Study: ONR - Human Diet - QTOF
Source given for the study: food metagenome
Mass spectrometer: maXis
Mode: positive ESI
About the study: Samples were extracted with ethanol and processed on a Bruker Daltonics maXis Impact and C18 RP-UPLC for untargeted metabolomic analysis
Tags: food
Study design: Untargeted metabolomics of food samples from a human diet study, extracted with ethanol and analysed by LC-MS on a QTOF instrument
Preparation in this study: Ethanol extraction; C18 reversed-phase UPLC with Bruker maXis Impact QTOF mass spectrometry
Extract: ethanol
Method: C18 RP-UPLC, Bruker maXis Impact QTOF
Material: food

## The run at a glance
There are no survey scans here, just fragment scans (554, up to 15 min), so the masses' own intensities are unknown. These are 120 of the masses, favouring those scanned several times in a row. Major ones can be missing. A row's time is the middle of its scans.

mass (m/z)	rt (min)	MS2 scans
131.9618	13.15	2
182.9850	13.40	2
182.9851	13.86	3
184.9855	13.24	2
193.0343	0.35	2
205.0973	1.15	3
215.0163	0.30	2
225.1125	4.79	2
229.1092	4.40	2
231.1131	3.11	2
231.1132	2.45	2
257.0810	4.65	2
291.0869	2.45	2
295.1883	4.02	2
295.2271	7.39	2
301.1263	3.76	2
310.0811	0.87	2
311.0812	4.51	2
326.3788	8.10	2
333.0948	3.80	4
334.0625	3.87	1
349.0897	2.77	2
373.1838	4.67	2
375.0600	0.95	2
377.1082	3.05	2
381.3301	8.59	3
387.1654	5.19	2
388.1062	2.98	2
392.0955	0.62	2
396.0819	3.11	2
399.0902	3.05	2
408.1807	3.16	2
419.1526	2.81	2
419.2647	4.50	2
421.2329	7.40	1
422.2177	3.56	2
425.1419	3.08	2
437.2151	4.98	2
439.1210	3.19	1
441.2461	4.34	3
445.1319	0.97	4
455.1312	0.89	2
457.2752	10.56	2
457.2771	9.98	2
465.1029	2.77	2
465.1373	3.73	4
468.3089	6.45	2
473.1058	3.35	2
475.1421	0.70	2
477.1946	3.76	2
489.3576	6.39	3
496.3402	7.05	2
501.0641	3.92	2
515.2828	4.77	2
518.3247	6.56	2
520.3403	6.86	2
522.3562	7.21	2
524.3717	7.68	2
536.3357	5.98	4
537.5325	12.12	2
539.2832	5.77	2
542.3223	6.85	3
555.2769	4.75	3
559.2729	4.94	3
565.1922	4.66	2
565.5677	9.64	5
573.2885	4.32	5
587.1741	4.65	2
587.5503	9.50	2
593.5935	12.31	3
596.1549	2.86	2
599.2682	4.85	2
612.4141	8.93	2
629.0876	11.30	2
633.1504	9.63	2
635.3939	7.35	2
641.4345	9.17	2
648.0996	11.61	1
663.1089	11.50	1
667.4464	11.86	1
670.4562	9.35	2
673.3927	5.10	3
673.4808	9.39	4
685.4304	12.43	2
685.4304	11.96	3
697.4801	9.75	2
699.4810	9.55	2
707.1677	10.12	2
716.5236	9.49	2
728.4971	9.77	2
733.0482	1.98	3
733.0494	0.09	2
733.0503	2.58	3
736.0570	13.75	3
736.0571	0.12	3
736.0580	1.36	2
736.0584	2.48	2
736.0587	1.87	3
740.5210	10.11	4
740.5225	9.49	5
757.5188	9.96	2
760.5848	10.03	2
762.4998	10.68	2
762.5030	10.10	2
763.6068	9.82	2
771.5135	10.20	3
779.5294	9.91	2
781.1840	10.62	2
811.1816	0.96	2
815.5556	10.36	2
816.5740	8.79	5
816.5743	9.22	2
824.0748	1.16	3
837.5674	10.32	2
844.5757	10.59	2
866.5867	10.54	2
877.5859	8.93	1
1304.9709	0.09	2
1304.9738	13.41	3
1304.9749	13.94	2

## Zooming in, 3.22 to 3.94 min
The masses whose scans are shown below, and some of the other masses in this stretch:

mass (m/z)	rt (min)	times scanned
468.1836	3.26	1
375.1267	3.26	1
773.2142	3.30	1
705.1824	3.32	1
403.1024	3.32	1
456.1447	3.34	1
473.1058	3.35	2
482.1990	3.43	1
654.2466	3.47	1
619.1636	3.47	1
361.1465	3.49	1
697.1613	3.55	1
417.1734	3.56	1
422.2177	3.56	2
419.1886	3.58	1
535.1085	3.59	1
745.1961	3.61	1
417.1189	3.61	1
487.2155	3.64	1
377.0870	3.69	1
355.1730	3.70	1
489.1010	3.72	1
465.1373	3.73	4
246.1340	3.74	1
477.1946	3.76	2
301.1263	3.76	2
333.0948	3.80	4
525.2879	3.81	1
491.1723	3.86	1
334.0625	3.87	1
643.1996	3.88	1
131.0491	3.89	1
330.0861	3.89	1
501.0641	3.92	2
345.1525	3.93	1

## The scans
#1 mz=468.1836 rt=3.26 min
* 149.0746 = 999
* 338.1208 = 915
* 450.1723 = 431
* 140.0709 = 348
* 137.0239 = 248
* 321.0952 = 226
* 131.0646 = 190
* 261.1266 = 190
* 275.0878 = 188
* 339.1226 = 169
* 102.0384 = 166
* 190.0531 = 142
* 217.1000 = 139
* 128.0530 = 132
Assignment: Likely formula C18H33N3O7S2 ([M+H]+, ion C18H34N3O7S2+). Estimated probability 0.75. Likely class: Carboxylic acids and derivatives.
Peak assignments:
- 450.1723 C18H32N3O6S2+
- 338.1208 C12H24N3O4S2+
- 321.0952 C12H21N2O4S2+
- 261.1266 C11H21N2O3S+
- 217.1000 C9H17N2O2S+
- 190.0531 C7H12NO3S+
- 149.0746 C5H13N2OS+
- 140.0709 C7H10NO2+
- 137.0239 C7H5O3+
- 131.0646 C5H11N2S+
- 128.0530 C6H10NS+

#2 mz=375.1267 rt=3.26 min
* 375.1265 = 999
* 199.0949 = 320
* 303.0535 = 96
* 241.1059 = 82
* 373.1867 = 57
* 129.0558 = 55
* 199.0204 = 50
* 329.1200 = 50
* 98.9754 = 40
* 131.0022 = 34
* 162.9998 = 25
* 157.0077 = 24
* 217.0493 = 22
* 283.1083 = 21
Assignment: Best ion formula, uncertain: C14H24NaO10+. Estimated probability 0.83.
Peak assignments:
- 375.1265 C14H24NaO10+ (precursor)
- 241.1059 C10H18NaO5+
- 217.0493 C12H9O4+
- 199.0949 C8H16NaO4+

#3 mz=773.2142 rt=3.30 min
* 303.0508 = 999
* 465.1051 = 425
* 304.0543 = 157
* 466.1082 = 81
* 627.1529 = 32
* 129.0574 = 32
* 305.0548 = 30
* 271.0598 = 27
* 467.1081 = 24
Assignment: Tentatively CC1OC(OCC2OC(Oc3cc(O)c4c(=O)c(OC5OC(CO)C(O)C(O)C5O)c(-c5ccc(O)c(O)c5)oc4c3)C(O)C(O)C2O)C(O)C(O)C1O or a related isomer (C33H40O21, [M+H]+). Estimated probability 0.53. Likely class: Flavonoids.
Peak assignments:
- 465.1051 C21H21O12+
- 303.0508 C15H11O7+

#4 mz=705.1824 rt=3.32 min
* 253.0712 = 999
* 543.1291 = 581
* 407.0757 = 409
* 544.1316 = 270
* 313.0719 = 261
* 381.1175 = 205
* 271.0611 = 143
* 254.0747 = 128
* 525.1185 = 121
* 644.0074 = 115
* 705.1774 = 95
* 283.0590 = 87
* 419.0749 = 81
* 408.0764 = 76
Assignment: Likely formula C36H32O15 ([M+H]+, ion C36H33O15+). Estimated probability 0.75.
Peak assignments:
- 705.1774 C36H33O15+ (precursor)
- 543.1291 C30H23O10+
- 525.1185 C30H21O9+
- 407.0757 C22H15O8+
- 381.1175 C18H21O9+
- 313.0719 C17H13O6+
- 271.0611 C15H11O5+
- 253.0712 C12H13O6+

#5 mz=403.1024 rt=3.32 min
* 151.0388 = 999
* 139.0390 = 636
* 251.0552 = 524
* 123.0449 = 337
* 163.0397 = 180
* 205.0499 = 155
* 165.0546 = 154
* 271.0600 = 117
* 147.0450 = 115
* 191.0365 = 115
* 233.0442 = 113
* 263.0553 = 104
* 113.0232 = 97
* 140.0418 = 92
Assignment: Likely formula C20H18O9 ([M+H]+, ion C20H19O9+). Estimated probability 0.96.
Peak assignments:
- 271.0600 C15H11O5+
- 263.0553 C13H11O6+
- 251.0552 C12H11O6+
- 233.0442 C12H9O5+
- 205.0499 C11H9O4+
- 165.0546 C9H9O3+
- 163.0397 C9H7O3+
- 151.0388 C8H7O3+
- 147.0450 C9H7O2+
- 139.0390 C7H7O3+
- 123.0449 C7H7O2+
- 113.0232 C5H5O3+
Structure candidates for C20H18O9 [M+H]+, most likely first:
- O=C1COC(Cc2c(O)cc(O)c3c2OC(c2ccc(O)c(O)c2)C(O)C3)=C1O 0.15
- O=C1COC(Cc2c(O)cc3c(c2O)CC(O)C(c2ccc(O)c(O)c2)O3)=C1O 0.10
- other 0.75

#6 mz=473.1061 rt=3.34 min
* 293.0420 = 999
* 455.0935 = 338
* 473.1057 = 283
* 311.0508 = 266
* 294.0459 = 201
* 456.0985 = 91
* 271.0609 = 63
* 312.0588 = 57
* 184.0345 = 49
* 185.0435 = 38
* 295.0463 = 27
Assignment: Likely formula C21H22O11 ([M+Na]+, ion C21H22NaO11+). Estimated probability 0.82.
Peak assignments:
- 473.1057 C21H22NaO11+ (precursor)
- 293.0420 C15H10NaO5+
- 271.0609 C15H11O5+

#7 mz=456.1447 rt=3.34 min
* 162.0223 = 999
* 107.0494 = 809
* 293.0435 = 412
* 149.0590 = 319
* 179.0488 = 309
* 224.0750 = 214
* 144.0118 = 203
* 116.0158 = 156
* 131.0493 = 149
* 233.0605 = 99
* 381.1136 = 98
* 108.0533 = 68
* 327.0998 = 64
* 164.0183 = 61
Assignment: Likely formula C19H25N3O8S ([M+H]+, ion C19H26N3O8S+). Estimated probability 0.93. Likely class: Carboxylic acids and derivatives.
Peak assignments:
- 293.0435 C9H13N2O7S+
- 233.0605 C16H9O2+
- 224.0750 C11H14NO2S+
- 164.0183 C4H6NO6+
- 162.0223 C5H8NO3S+
- 144.0118 C5H6NO2S+
- 131.0493 C9H7O+
- 116.0158 C4H6NOS+
- 107.0494 C7H7O+
Structure candidates for C19H25N3O8S [M+H]+, most likely first:
- NC(CCC(=O)NC(CSC(CC(=O)O)c1ccccc1)C(=O)NCC(=O)O)C(=O)O (in silico) 0.21
- other 0.79

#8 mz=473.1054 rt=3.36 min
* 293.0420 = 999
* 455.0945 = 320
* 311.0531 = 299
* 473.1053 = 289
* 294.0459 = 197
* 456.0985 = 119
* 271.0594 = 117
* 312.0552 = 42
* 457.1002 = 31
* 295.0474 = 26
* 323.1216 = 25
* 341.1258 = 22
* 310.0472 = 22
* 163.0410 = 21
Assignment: Likely formula C21H22O11 ([M+Na]+, ion C21H22NaO11+). Estimated probability 0.83.
Peak assignments:
- 473.1053 C21H22NaO11+ (precursor)
- 455.0945 C21H20NaO10+
- 311.0531 C15H12NaO6+
- 293.0420 C15H10NaO5+

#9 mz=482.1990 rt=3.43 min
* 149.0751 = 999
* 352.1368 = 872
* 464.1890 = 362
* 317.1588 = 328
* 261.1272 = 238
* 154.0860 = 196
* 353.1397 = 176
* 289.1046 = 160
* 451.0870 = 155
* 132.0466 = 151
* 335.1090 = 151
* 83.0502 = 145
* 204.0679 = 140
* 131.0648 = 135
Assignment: Likely formula C19H35N3O7S2 ([M+H]+, ion C19H36N3O7S2+). Estimated probability 0.83.
Peak assignments:
- 464.1890 C19H34N3O6S2+
- 352.1368 C13H26N3O4S2+
- 335.1090 C13H23N2O4S2+
- 289.1046 C12H21N2O2S2+
- 204.0679 C14H8N2+•
- 154.0860 C8H12NO2+
- 149.0751 C5H13N2OS+
- 131.0648 C5H11N2S+
- 83.0502 C5H7O+

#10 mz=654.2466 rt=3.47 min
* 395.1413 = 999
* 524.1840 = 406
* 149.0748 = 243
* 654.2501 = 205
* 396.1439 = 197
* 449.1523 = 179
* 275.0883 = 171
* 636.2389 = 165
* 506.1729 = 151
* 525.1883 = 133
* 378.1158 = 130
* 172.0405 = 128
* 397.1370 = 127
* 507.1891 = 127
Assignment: Tentative formulas, best first: C34H41FN3O5S2+ 0.50.

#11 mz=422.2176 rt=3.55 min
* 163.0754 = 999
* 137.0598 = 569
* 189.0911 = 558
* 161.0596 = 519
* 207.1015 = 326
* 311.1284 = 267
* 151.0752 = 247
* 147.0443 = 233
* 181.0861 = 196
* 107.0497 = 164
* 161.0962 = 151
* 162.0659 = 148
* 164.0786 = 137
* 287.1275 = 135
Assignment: Likely formula C22H28O7 ([M+NH4]+, ion C22H32NO7+). Estimated probability 0.98.
Peak assignments:
- 311.1284 C19H19O4+
- 287.1275 C17H19O4+
- 207.1015 C12H15O3+
- 189.0911 C12H13O2+
- 181.0861 C10H13O3+
- 163.0754 C10H11O2+
- 161.0962 C11H13O+
- 161.0596 C10H9O2+
- 151.0752 C9H11O2+
- 147.0443 C9H7O2+
- 137.0598 C8H9O2+
- 107.0497 C7H7O+

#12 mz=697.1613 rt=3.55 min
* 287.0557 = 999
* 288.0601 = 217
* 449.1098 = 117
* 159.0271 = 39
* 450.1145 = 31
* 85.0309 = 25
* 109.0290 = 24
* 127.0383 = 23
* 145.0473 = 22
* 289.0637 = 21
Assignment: Likely formula C30H32O19 ([M+H]+, ion C30H33O19+). Estimated probability 0.97. Likely class: Flavonoids.
Peak assignments:
- 449.1098 C21H21O11+
- 287.0557 C15H11O6+
Structure candidates for C30H32O19 [M+H]+, most likely first:
- O=C(O)CC(=O)OCC1OC(OCC2OC(Oc3c(-c4ccc(O)cc4)oc4cc(O)cc(O)c4c3=O)C(O)C(O)C2O)C(O)C(O)C1O (in silico) 0.09
- O=C(O)CC(=O)OCC1OC(Oc2c(-c3ccc(OC4OC(CO)C(O)C(O)C4O)cc3)oc3cc(O)cc(O)c3c2=O)C(O)C(O)C1O (in silico) 0.04
- Kaempferol 3-(6''-malonylglucoside)-7-glucoside, O=C(O)CC(=O)OCC1OC(Oc2c(-c3ccc(O)cc3)oc3cc(OC4OC(CO)C(O)C(O)C4O)cc(O)c3c2=O)C(O)C(O)C1O 0.04
- other 0.83

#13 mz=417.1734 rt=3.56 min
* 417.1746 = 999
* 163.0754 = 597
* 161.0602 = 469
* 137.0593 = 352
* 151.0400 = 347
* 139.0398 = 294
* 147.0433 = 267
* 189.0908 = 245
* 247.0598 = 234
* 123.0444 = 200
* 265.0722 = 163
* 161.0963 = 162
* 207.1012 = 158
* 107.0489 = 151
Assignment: By mass alone: 123.0444 C7H7O2+, 107.0489 C7H7O+.

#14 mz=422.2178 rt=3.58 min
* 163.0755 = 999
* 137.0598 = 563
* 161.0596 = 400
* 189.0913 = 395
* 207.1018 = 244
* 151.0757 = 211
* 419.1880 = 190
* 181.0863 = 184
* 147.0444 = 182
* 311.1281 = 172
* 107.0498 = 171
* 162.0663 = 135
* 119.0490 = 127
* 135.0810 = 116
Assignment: Likely formula C22H28O7 ([M+NH4]+, ion C22H32NO7+). Estimated probability 0.97.
Peak assignments:
- 311.1281 C19H19O4+
- 207.1018 C12H15O3+
- 189.0913 C12H13O2+
- 181.0863 C10H13O3+
- 163.0755 C10H11O2+
- 161.0596 C10H9O2+
- 151.0757 C9H11O2+
- 147.0444 C9H7O2+
- 137.0598 C8H9O2+
- 135.0810 C9H11O+
- 119.0490 C8H7O+
- 107.0498 C7H7O+

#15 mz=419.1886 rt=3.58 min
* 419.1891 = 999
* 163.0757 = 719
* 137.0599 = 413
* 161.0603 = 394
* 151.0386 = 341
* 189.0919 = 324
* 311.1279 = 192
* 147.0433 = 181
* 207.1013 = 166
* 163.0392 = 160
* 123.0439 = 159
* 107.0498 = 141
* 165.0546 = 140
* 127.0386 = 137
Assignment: By mass alone: 123.0439 C7H7O2+, 107.0498 C7H7O+.

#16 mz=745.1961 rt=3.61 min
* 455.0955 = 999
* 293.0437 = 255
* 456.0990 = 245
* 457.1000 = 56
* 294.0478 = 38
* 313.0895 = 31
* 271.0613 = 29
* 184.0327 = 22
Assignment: Best ion formula, uncertain: C33H38NaO18+. Estimated probability 0.72.
Peak assignments:
- 455.0955 C21H20NaO10+

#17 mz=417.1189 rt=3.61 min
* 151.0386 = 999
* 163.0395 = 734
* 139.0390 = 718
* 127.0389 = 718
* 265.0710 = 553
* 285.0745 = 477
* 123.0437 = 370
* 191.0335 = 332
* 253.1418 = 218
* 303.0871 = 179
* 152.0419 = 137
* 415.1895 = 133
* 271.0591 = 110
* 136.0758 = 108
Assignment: Best ion formula, uncertain: C21H21O9+. Estimated probability 0.66.
Peak assignments:
- 303.0871 C16H15O6+
- 265.0710 C13H13O6+
- 191.0335 C10H7O4+
- 163.0395 C9H7O3+
- 151.0386 C8H7O3+
- 139.0390 C7H7O3+
- 127.0389 C6H7O3+
- 123.0437 C7H7O2+

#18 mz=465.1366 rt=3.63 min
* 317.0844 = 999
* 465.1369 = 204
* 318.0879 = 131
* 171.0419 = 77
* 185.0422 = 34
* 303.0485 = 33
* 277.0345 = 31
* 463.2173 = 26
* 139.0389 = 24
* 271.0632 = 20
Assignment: Likely formula C20H26O11 ([M+Na]+, ion C20H26NaO11+). Estimated probability 0.97.
Peak assignments:
- 465.1369 C20H26NaO11+ (precursor)
- 317.0844 C11H18NaO9+
- 171.0419 C9H8NaO2+
Structure candidates for C20H26O11 [M+Na]+, most likely first:
- O=C(C=Cc1ccccc1)OC1OC(COC2OCC(O)C(O)C2O)C(O)C(O)C1O 0.07
- O=C(C=Cc1ccccc1)OC1OC(COC2OCC(O)(CO)C2O)C(O)C(O)C1O (in silico) 0.04
- other 0.89

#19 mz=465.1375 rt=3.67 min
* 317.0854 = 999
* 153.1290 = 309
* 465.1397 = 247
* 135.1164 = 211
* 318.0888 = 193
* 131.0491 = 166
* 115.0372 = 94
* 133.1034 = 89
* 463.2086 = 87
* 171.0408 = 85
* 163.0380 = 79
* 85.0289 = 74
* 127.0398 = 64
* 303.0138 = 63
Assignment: Likely formula C20H26O11 ([M+Na]+, ion C20H26NaO11+). Estimated probability 0.79.
Peak assignments:
- 465.1397 C20H26NaO11+ (precursor)
- 317.0854 C11H18NaO9+
- 135.1164 C10H15+
- 131.0491 C9H7O+
- 127.0398 C6H7O3+
- 115.0372 C3H8NaO3+
- 85.0289 C4H5O2+
Structure candidates for C20H26O11 [M+Na]+, most likely first:
- 1-O-E-Cinnamoyl-(6-arabinosylglucose), O=C(C=Cc1ccccc1)OC1OC(COC2OC(CO)C(O)C2O)C(O)C(O)C1O 0.10
- O=C(C=Cc1ccccc1)OC1OC(COC2OCC(O)C(O)C2O)C(O)C(O)C1O 0.05
- other 0.85

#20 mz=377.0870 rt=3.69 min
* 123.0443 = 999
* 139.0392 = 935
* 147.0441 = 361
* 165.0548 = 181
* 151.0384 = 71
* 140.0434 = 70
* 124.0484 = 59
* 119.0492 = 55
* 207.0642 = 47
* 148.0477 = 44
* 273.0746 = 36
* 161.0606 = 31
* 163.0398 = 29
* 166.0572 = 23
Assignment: Likely formula C18H16O9 ([M+H]+, ion C18H17O9+). Estimated probability 0.99. Likely class: Flavonoids.
Peak assignments:
- 165.0548 C9H9O3+
- 151.0384 C8H7O3+
- 147.0441 C9H7O2+
- 139.0392 C7H7O3+
- 123.0443 C7H7O2+
- 119.0492 C8H7O+
Structure candidates for C18H16O9 [M+H]+, most likely first:
- O=C(O)CC(=O)OC1Cc2c(O)cc(O)cc2OC1c1ccc(O)c(O)c1 (in silico) 0.18
- other 0.82

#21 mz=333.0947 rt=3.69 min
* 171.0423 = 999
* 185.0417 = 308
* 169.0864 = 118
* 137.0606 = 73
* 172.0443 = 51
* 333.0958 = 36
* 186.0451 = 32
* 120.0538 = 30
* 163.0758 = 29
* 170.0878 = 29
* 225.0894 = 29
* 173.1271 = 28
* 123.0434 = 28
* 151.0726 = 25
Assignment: Likely formula C15H18O7 ([M+Na]+, ion C15H18NaO7+). Estimated probability 0.95.
Peak assignments:
- 333.0958 C15H18NaO7+ (precursor)
- 185.0417 C6H10NaO5+
- 171.0423 C9H8NaO2+
- 169.0864 C9H13O3+
- 137.0606 C8H9O2+
Structure candidates for C15H18O7 [M+Na]+, most likely first:
- 1-O-trans-cinnamoyl-beta-D-glucopyranose, O=C(C=Cc1ccccc1)OC1OC(CO)C(O)C(O)C1O 0.19
- 2-(2H-chromen-4-yloxy)-6-(hydroxymethyl)oxane-3,4,5-triol, OCC1OC(OC2=CCOc3ccccc32)C(O)C(O)C1O 0.03
- other 0.78

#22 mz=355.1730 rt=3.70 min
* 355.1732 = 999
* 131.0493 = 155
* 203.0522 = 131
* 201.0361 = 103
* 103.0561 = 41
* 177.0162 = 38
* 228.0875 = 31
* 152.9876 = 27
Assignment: Best ion formula, uncertain: C16H28NaO7+. Estimated probability 0.71.
Peak assignments:
- 355.1732 C16H28NaO7+ (precursor)
- 203.0522 C6H12NaO6+
- 131.0493 C9H7O+
Structure candidates for C16H28O7 [M+Na]+, most likely first:
- C=CC(C)(CCC=C(C)CO)OC1OC(CO)C(O)C(O)C1O 0.11
- CC(C)=CCCC(C)=CC(O)OC1OC(CO)C(O)C(O)C1O 0.05
- CC(C)=CCCC(C)=CC(O)C1(O)OC(CO)C(O)C(O)C1O 0.04
- other 0.80

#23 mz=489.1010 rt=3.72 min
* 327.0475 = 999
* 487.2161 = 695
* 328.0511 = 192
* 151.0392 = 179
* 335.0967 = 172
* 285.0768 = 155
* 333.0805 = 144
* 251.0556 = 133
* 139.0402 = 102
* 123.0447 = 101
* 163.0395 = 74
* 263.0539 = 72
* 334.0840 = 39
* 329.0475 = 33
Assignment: Likely formula C21H22O12 ([M+Na]+, ion C21H22NaO12+). Estimated probability 0.80.
Peak assignments:
- 335.0967 C13H19O10+
- 327.0475 C15H12NaO7+
- 285.0768 C16H13O5+
- 263.0539 C11H12NaO6+
- 251.0556 C12H11O6+
- 163.0395 C9H7O3+
- 151.0392 C8H7O3+
- 139.0402 C7H7O3+
- 123.0447 C7H7O2+

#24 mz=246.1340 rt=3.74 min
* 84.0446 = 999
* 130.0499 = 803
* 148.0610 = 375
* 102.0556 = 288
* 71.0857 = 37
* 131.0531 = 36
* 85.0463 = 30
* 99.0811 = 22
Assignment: Glu-C6:0, C11H19NO5, [M+H]+, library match (level 2). SMILES CCCCCC(=O)NC(CCC(=O)O)C(=O)O A positional isomer or stereoisomer could give the same spectrum.
Peak assignments:
- 148.0610 C5H10NO4+ (*NC(CCC(=O)O)C(=O)O)
- 130.0499 C5H8NO3+
- 102.0556 C4H8NO2+
- 99.0811 C6H11O+ (*C(=O)CCCCC)
- 84.0446 C4H6NO+

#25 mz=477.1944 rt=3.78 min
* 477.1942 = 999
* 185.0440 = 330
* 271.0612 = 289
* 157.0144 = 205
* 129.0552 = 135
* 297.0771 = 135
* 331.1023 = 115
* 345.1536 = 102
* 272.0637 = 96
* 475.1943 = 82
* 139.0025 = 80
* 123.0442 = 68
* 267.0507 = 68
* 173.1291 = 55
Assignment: By mass alone: 173.1291 C8H17N2O2+, 129.0552 C6H9O3+, 123.0442 C7H7O2+.

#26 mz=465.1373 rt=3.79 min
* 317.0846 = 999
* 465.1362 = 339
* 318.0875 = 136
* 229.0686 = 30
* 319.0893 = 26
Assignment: Likely formula C20H26O11 ([M+Na]+, ion C20H26NaO11+). Estimated probability 0.99.
Peak assignments:
- 465.1362 C20H26NaO11+ (precursor)
- 317.0846 C11H18NaO9+
Structure candidates for C20H26O11 [M+Na]+, most likely first:
- O=C(C=Cc1ccccc1)OC1OC(COC2OCC(O)C(O)C2O)C(O)C(O)C1O 0.07
- O=C(C=Cc1ccccc1)OC1OC(COC2OCC(O)(CO)C2O)C(O)C(O)C1O (in silico) 0.04
- other 0.89

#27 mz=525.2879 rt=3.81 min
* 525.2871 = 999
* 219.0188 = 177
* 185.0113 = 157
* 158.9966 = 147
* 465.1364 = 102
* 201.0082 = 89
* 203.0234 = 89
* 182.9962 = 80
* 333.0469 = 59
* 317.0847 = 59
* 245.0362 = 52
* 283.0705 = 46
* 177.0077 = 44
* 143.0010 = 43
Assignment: Best ion formula, uncertain: C22H46NaO12+. Another ion of the same compound would help confirm this.

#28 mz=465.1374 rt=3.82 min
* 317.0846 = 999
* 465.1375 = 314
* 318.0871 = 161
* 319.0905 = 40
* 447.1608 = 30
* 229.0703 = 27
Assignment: Likely formula C20H26O11 ([M+Na]+, ion C20H26NaO11+). Estimated probability 0.99. Likely class: Cinnamic acids and derivatives.
Peak assignments:
- 465.1375 C20H26NaO11+ (precursor)
- 317.0846 C11H18NaO9+
Structure candidates for C20H26O11 [M+Na]+, most likely first:
- O=C(C=Cc1ccccc1)OC1OC(COC2OCC(O)C(O)C2O)C(O)C(O)C1O 0.07
- O=C(C=Cc1ccccc1)OC1OC(COC2OCC(O)(CO)C2O)C(O)C(O)C1O (in silico) 0.04
- other 0.89

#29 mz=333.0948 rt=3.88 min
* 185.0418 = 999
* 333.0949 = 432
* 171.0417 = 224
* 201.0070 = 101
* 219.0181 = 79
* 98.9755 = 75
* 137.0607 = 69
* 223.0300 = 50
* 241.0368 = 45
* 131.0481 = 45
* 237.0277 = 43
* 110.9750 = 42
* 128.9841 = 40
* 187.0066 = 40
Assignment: Likely formula C15H18O7 ([M+Na]+, ion C15H18NaO7+). This scan alone may not settle the call. Estimated probability 0.92.
Peak assignments:
- 333.0949 C15H18NaO7+ (precursor)
- 185.0418 C6H10NaO5+
- 171.0417 C9H8NaO2+
- 137.0607 C8H9O2+
Structure candidates for C15H18O7 [M+Na]+, most likely first:
- 1-O-trans-cinnamoyl-beta-D-glucopyranose, O=C(C=Cc1ccccc1)OC1OC(CO)C(O)C(O)C1O 0.18
- 2-(2H-chromen-4-yloxy)-6-(hydroxymethyl)oxane-3,4,5-triol, OCC1OC(OC2=CCOc3ccccc32)C(O)C(O)C1O 0.03
- other 0.79

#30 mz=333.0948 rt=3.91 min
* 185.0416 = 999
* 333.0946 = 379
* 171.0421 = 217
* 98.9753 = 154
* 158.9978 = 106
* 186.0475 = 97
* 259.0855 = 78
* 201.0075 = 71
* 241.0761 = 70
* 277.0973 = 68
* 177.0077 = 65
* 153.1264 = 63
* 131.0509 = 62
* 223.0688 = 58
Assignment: Likely formula C15H18O7 ([M+Na]+, ion C15H18NaO7+). This scan alone may not settle the call. Estimated probability 0.92.
Peak assignments:
- 333.0946 C15H18NaO7+ (precursor)
- 185.0416 C6H10NaO5+
- 171.0421 C9H8NaO2+
Structure candidates for C15H18O7 [M+Na]+, most likely first:
- 1-O-trans-cinnamoyl-beta-D-glucopyranose, O=C(C=Cc1ccccc1)OC1OC(CO)C(O)C(O)C1O 0.18
- 2-(2H-chromen-4-yloxy)-6-(hydroxymethyl)oxane-3,4,5-triol, OCC1OC(OC2=CCOc3ccccc32)C(O)C(O)C1O 0.03
- other 0.79

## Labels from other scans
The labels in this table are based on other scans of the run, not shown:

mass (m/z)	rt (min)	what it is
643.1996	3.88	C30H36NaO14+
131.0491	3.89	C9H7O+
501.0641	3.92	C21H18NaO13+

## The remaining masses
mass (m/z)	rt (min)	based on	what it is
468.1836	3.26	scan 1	probably C18H33N3O7S2 [M+H]+
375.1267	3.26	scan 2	tentatively C14H24NaO10+
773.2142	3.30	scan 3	tentatively CC1OC(OCC2OC(Oc3cc(O)c4c(=O)c(OC5OC(CO)C(O)C(O)C5O)c(-c5ccc(O)c(O)c5)oc4c3)C(O)C(O)C2O)C(O)C(O)C1O or an isomer, C33H40O21 [M+H]+
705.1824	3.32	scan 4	probably C36H32O15 [M+H]+
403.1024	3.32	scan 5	probably C20H18O9 [M+H]+
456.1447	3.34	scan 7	probably C19H25N3O8S [M+H]+
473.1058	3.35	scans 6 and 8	probably C21H22O11 [M+Na]+
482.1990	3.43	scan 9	probably C19H35N3O7S2 [M+H]+
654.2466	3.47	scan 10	not assigned
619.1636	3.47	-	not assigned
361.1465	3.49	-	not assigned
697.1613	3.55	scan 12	probably C30H32O19 [M+H]+
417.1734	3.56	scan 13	not assigned
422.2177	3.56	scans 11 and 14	probably C22H28O7 [M+NH4]+
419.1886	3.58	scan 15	not assigned
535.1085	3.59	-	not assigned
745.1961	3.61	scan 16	tentatively C33H38NaO18+
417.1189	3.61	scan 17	tentatively C21H21O9+
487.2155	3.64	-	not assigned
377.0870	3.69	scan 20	probably C18H16O9 [M+H]+
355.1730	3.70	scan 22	tentatively C16H28NaO7+
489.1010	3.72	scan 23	probably C21H22O12 [M+Na]+
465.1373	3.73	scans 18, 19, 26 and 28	probably C20H26O11 [M+Na]+
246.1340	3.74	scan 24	putatively Glu-C6:0, C11H19NO5 [M+H]+
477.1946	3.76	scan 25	not assigned
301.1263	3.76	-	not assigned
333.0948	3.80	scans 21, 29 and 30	probably C15H18O7 [M+Na]+
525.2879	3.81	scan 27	tentatively C22H46NaO12+
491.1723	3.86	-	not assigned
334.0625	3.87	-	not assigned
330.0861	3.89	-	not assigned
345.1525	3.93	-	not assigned